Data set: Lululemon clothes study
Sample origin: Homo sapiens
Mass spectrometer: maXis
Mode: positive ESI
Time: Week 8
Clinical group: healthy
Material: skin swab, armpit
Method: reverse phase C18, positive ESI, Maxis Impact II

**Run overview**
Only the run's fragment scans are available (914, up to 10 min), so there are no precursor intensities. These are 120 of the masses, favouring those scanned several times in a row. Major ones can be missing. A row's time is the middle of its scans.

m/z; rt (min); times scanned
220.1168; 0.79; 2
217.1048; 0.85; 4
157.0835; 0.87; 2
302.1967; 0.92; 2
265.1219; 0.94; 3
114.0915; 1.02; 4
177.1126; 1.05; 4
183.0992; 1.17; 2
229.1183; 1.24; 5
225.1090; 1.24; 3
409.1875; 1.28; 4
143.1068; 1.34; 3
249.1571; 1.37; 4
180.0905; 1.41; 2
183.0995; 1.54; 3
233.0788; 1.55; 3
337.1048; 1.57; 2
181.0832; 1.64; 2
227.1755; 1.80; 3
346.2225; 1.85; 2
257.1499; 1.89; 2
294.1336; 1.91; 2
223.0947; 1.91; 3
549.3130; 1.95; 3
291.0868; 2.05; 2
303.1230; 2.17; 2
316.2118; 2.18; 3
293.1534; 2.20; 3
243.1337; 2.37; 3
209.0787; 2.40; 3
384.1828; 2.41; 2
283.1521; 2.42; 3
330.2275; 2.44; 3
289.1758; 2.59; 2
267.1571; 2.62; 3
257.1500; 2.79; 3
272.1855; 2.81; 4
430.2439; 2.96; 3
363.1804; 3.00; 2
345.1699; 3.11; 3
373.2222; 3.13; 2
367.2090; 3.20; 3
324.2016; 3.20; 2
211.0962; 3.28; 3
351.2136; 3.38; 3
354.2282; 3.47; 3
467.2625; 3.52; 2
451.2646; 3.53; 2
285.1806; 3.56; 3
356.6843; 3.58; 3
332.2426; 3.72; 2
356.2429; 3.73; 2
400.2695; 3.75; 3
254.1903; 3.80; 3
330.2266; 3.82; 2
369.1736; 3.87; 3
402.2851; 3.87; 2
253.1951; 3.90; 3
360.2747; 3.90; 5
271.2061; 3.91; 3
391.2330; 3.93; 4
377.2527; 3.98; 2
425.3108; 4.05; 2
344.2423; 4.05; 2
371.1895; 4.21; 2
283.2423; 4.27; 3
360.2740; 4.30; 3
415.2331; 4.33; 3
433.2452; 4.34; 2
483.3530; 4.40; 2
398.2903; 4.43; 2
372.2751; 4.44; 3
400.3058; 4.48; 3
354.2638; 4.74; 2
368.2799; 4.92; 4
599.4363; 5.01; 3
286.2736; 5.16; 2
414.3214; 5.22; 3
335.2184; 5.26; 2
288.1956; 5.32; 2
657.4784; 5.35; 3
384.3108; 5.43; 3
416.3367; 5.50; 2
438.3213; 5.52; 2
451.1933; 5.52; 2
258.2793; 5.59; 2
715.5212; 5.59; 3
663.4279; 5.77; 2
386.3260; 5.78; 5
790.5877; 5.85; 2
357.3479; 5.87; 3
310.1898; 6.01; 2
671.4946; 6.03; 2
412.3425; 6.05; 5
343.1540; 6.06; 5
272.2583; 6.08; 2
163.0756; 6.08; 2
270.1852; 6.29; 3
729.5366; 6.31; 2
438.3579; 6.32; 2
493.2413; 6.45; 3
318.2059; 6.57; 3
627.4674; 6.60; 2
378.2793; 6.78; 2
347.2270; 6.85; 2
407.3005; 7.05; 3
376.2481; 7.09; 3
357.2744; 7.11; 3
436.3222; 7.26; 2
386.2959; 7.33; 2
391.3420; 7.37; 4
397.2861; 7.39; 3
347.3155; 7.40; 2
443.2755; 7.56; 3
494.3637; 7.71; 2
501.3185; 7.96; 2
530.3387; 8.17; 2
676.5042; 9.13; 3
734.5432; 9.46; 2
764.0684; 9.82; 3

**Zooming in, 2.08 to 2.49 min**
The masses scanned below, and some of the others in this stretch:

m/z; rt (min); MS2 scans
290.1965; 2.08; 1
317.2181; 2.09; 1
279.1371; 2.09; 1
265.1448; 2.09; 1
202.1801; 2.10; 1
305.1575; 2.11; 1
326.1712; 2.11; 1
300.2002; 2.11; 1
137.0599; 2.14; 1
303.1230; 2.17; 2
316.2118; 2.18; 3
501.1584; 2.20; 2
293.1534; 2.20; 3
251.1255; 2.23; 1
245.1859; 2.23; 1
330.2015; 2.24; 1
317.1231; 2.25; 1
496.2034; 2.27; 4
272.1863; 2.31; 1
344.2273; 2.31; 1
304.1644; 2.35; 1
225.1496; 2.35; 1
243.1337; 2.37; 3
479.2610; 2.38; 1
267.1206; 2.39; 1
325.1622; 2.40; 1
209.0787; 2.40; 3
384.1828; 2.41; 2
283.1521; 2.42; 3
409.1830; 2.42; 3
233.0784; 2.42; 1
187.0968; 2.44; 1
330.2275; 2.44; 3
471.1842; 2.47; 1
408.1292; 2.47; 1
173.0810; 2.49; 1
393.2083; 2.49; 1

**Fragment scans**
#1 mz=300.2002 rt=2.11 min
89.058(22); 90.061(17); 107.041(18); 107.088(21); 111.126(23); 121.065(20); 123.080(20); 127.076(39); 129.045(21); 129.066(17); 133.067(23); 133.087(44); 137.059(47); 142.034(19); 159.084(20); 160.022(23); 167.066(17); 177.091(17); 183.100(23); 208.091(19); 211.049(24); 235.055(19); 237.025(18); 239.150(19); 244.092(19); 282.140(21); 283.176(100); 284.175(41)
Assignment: Tentative composition C12H30NO7+. This scan alone may not settle the call. Much of the strong signal is not assigned to this ion.

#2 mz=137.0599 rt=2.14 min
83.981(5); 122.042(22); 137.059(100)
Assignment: Ion formula C8H9O2+; adduct and structure open. This scan alone may not settle the call.

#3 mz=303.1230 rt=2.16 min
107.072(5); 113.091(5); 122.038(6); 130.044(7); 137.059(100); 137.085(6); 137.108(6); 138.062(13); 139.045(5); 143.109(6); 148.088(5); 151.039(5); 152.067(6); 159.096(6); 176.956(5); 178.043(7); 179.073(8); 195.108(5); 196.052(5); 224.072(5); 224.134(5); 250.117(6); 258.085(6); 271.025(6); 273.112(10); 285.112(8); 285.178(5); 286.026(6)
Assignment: Tentative composition C17H19O5+.
Peak assignments: 285.112 = C17H17O4+ loss of H2O; 273.112 = C16H17O4+ loss of CH2O; 151.039 = C8H7O3+ loss of C9H12O2; 137.059 = C8H9O2+ loss of C9H10O3; 107.072 = C4H11O3+ loss of C13H8O2

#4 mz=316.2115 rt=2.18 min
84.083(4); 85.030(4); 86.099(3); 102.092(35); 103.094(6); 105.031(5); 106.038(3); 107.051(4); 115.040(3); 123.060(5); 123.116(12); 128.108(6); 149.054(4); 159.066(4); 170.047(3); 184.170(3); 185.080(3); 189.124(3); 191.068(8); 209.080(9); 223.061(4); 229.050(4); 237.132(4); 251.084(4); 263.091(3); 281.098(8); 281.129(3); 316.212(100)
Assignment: Ion formula C16H30NO5+; adduct and structure open. This scan alone may not settle the call.

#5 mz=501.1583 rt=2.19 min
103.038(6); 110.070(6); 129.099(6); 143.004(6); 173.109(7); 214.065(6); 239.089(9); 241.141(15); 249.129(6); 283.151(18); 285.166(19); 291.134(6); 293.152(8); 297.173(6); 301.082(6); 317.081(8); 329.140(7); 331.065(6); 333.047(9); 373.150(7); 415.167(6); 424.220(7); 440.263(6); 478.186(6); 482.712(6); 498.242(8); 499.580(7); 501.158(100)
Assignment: Tentatively Kelampayoside A, COc1cc(OC2OC(COC3OCC(O)(CO)C3O)C(O)C(O)C2O)cc(OC)c1OC or a related isomer (C20H30O13, [M+Na]+). Another ion of the same compound would help confirm this.
Peak assignments: 501.158 = precursor; 329.140 = C19H21O5+; 317.081 = C11H18NaO9+ loss of C9H12O4; 297.173 = C16H25O5+; 285.166 = C13H26NaO5+; 249.129 = C18H17O+; 241.141 = C11H22NaO4+; 103.038 = C4H7O3+

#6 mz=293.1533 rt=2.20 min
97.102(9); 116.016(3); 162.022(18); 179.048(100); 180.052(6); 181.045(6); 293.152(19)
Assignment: [M+H]+ of C12H24N2O4S; probably S-(1-hydroxy-3-methylhexan-3-yl)-cysteinylglycine, CCCC(C)(CCO)SCC(N)C(=O)NCC(=O)O or a near isomer. Class: Carboxylic acids and derivatives.
Peak assignments: 293.152 = precursor; 179.048 = C5H11N2O3S+ loss of C7H14O; 162.022 = C5H8NO3S+ loss of C7H17NO; 97.102 = C7H13+ loss of C5H12N2O4S

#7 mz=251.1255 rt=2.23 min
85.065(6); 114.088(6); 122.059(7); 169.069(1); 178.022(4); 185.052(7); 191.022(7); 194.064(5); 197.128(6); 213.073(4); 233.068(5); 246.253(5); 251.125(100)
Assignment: Tentative composition C12H20NaO4+. This scan alone may not settle the call.

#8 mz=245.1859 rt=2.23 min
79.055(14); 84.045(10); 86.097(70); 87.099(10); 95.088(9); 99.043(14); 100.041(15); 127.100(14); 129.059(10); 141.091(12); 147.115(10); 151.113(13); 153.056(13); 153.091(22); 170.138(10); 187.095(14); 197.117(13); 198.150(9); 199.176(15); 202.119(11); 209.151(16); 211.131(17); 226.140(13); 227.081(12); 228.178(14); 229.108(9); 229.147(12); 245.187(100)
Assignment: Ion formula C12H25N2O3+; adduct and structure open. This scan alone may not settle the call.

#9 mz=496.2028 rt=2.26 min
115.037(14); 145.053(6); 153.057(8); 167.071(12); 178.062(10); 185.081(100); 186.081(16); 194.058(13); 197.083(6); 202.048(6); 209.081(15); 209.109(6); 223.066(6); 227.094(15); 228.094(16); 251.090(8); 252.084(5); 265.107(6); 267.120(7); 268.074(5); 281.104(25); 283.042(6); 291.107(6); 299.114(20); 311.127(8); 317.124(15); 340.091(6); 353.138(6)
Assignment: Appears at about the same time as scan 5, and together they fit one molecule, C20H30O13, as [M+Na]+ there and [M+NH4]+ here. So this ion is probably C20H34NO13+.
Peak assignments: 340.091 = C11H18NO11+ loss of C9H16O2; 317.124 = C14H21O8+ loss of C6H13NO5; 299.114 = C14H19O7+ loss of C6H15NO6; 291.107 = C12H19O8+; 268.074 = C19H10NO+; 265.107 = C14H17O5+; 251.090 = C13H15O5+; 209.081 = C11H13O4+; 202.048 = C11H8NO3+; 185.081 = C9H13O4+; 167.071 = C9H11O3+
Ranked candidates for C20H30O13 [M+NH4]+: COc1cc(OC2OC(COC3OCC(O)C(O)C3O)C(O)C(O)C2O)cc(OC)c1OC (14%); Kelampayoside A, COc1cc(OC2OC(COC3OCC(O)(CO)C3O)C(O)C(O)C2O)cc(OC)c1OC (9%); COc1cc(OC2OC(COC3OC(CO)C(O)C3O)C(O)C(O)C2O)cc(OC)c1OC (3%); none of these (74%)

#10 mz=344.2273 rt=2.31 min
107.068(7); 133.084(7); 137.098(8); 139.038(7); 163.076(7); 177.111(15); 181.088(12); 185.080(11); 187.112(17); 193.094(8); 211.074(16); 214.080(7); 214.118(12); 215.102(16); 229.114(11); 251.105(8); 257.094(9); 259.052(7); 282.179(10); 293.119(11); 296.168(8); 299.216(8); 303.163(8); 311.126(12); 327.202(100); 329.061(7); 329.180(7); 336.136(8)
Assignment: Likely heptaethylene glycol, OCCOCCOCCOCCOCCOCCOCCO (C14H30O8, [M+NH4]+). This scan alone may not settle the call.
Peak assignments: 327.202 = C14H31O8+ loss of NH3; 296.168 = C12H26NO7+; 187.112 = C13H15O+; 185.080 = C9H13O4+; 177.111 = C8H17O4+ from *CCOCCOCCOCCO; 163.076 = C10H11O2+; 139.038 = C7H7O3+
Ranked candidates for C14H30O8 [M+NH4]+: heptaethylene glycol, OCCOCCOCCOCCOCCOCCOCCO (89%); none of these (11%)

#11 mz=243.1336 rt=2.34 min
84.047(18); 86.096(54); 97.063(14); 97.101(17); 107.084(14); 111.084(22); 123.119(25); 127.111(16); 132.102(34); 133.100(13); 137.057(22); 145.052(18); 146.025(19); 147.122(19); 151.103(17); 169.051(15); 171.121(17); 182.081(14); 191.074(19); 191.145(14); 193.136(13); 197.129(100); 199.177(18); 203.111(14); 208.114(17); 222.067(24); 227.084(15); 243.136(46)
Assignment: C11H19N2O4+; most likely C11H18N2O4 as [M+H]+. No structure assigned.

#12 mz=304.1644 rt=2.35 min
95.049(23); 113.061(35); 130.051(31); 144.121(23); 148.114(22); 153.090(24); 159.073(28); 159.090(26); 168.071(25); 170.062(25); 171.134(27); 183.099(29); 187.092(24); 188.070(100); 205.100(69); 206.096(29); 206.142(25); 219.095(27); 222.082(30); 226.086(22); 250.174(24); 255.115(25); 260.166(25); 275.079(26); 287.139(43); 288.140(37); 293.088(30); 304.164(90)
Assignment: Tentative composition C16H22N3O3+. This scan alone may not settle the call.

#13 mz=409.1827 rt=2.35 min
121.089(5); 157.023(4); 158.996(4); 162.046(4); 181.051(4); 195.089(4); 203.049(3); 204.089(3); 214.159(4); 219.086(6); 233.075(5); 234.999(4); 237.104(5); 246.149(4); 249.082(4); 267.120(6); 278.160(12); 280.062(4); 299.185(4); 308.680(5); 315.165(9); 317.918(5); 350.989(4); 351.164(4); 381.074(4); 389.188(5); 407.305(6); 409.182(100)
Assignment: Tentative composition C19H30NaO8+. Another ion of the same compound would help confirm this.

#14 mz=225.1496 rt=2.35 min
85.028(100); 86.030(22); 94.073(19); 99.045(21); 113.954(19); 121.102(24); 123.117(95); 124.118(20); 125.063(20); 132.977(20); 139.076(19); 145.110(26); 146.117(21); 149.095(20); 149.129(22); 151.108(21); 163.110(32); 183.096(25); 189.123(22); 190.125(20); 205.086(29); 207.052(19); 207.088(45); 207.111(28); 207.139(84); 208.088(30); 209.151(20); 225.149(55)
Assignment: Tentative composition C13H21O3+.

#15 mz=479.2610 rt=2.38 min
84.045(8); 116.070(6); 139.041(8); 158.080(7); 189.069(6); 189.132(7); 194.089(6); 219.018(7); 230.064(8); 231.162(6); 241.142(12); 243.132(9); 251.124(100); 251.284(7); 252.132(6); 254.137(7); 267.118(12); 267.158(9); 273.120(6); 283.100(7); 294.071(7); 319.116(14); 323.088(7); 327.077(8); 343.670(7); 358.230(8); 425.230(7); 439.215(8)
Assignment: Tentative composition C24H40NaO8+.
Peak assignments: 319.116 = C15H20NaO6+ loss of C9H20O2; 267.118 = C12H20NaO5+; 251.124 = C12H20NaO4+; 139.041 = C7H7O3+

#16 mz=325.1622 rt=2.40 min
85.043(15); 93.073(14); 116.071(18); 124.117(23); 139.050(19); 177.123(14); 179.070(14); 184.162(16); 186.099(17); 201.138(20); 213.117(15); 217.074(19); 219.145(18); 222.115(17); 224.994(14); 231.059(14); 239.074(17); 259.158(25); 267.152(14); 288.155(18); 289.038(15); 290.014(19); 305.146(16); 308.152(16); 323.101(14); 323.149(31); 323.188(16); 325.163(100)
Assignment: Tentative composition C15H26NaO6+. The call may need more than this one scan. Much of the strong signal is not assigned to this ion.

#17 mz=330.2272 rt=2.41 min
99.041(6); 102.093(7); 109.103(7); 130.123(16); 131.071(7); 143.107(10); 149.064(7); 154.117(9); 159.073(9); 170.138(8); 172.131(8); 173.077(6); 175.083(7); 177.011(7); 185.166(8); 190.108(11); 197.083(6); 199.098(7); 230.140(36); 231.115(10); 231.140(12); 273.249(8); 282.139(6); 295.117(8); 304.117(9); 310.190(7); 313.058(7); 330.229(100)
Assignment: Tentative composition C17H32NO5+. This scan alone may not settle the call.

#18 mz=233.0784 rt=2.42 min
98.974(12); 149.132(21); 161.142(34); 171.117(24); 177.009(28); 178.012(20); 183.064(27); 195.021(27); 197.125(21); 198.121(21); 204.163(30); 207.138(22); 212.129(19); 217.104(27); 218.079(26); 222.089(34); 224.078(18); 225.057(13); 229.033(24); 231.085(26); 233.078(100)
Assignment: Tentative composition C11H14NaO4+. Another ion of the same compound would help confirm this. Much of the strong signal is not assigned to this ion.

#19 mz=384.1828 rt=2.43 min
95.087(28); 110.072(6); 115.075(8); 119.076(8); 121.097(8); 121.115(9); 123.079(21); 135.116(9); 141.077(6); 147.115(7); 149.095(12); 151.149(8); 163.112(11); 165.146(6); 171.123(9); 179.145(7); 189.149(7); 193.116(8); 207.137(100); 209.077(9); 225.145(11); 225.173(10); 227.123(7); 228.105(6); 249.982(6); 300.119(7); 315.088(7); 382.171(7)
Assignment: Small ions: 151.149 C11H19+, 95.087 C7H11+. Formula: undetermined. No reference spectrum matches.

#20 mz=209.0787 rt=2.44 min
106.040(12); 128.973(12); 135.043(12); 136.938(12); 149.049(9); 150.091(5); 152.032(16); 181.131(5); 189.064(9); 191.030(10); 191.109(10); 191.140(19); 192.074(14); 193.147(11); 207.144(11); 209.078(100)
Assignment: Tentative composition C9H14NaO4+. This scan alone may not settle the call.

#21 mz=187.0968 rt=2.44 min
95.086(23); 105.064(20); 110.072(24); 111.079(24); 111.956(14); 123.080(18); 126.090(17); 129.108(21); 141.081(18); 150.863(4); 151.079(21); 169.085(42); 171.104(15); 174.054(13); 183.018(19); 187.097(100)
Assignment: C9H15O4+; most likely C9H14O4 as [M+H]+. No structure assigned.

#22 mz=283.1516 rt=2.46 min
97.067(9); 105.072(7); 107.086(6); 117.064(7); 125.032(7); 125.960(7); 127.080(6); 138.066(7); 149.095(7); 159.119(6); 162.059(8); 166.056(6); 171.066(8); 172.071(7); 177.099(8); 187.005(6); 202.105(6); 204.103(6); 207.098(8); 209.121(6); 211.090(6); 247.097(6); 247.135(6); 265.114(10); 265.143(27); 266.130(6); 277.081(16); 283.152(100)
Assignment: Tentative composition C15H23O5+. This scan alone may not settle the call.

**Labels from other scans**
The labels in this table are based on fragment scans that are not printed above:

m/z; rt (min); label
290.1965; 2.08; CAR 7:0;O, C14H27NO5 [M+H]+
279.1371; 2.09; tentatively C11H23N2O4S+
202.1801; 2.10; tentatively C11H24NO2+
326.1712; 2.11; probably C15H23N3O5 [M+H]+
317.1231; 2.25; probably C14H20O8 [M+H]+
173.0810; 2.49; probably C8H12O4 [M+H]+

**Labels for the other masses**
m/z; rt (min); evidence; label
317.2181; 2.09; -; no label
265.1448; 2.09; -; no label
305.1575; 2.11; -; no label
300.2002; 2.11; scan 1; tentatively C12H30NO7+ (the spectrum may be mixed)
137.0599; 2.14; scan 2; probably C8H9O2+
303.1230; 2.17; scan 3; tentatively C17H19O5+
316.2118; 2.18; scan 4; probably C16H30NO5+
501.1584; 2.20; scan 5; tentatively Kelampayoside A or an isomer, C20H30O13 [M+Na]+
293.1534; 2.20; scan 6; likely S-(1-hydroxy-3-methylhexan-3-yl)-cysteinylglycine or an isomer, C12H24N2O4S [M+H]+
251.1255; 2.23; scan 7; tentatively C12H20NaO4+
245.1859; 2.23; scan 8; probably C12H25N2O3+
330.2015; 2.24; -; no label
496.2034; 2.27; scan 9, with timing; probably [M+NH4]+ of the molecule that gives 501.1584 (tentatively Kelampayoside A or an isomer)
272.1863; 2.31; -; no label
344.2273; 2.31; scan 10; likely heptaethylene glycol, C14H30O8 [M+NH4]+, usually a lab contaminant
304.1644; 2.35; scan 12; tentatively C16H22N3O3+
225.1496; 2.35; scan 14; tentatively C13H21O3+
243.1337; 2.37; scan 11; probably C11H18N2O4 [M+H]+
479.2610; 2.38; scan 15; tentatively C24H40NaO8+
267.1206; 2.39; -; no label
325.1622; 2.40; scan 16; tentatively C15H26NaO6+ (the spectrum may be mixed)
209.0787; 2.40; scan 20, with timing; probably [M+Na]+ of the molecule that gives 187.0968 (C9H14O4)
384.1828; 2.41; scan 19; no label
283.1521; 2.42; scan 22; tentatively C15H23O5+
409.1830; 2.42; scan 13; tentatively C19H30NaO8+
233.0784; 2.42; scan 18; tentatively C11H14NaO4+ (the spectrum may be mixed)
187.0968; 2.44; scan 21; probably C9H14O4 [M+H]+
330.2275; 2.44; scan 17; tentatively C17H32NO5+
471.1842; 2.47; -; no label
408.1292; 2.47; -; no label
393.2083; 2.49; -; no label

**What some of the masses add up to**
- At 2.20 min, 2 masses probably come from one molecule, tentatively Kelampayoside A or an isomer (C20H30O13): 501.1584 [M+Na]+ and 496.2034 [M+NH4]+.
- At 2.44 min, 2 masses probably come from one molecule, C9H14O4: 187.0968 [M+H]+ and 209.0787 [M+Na]+.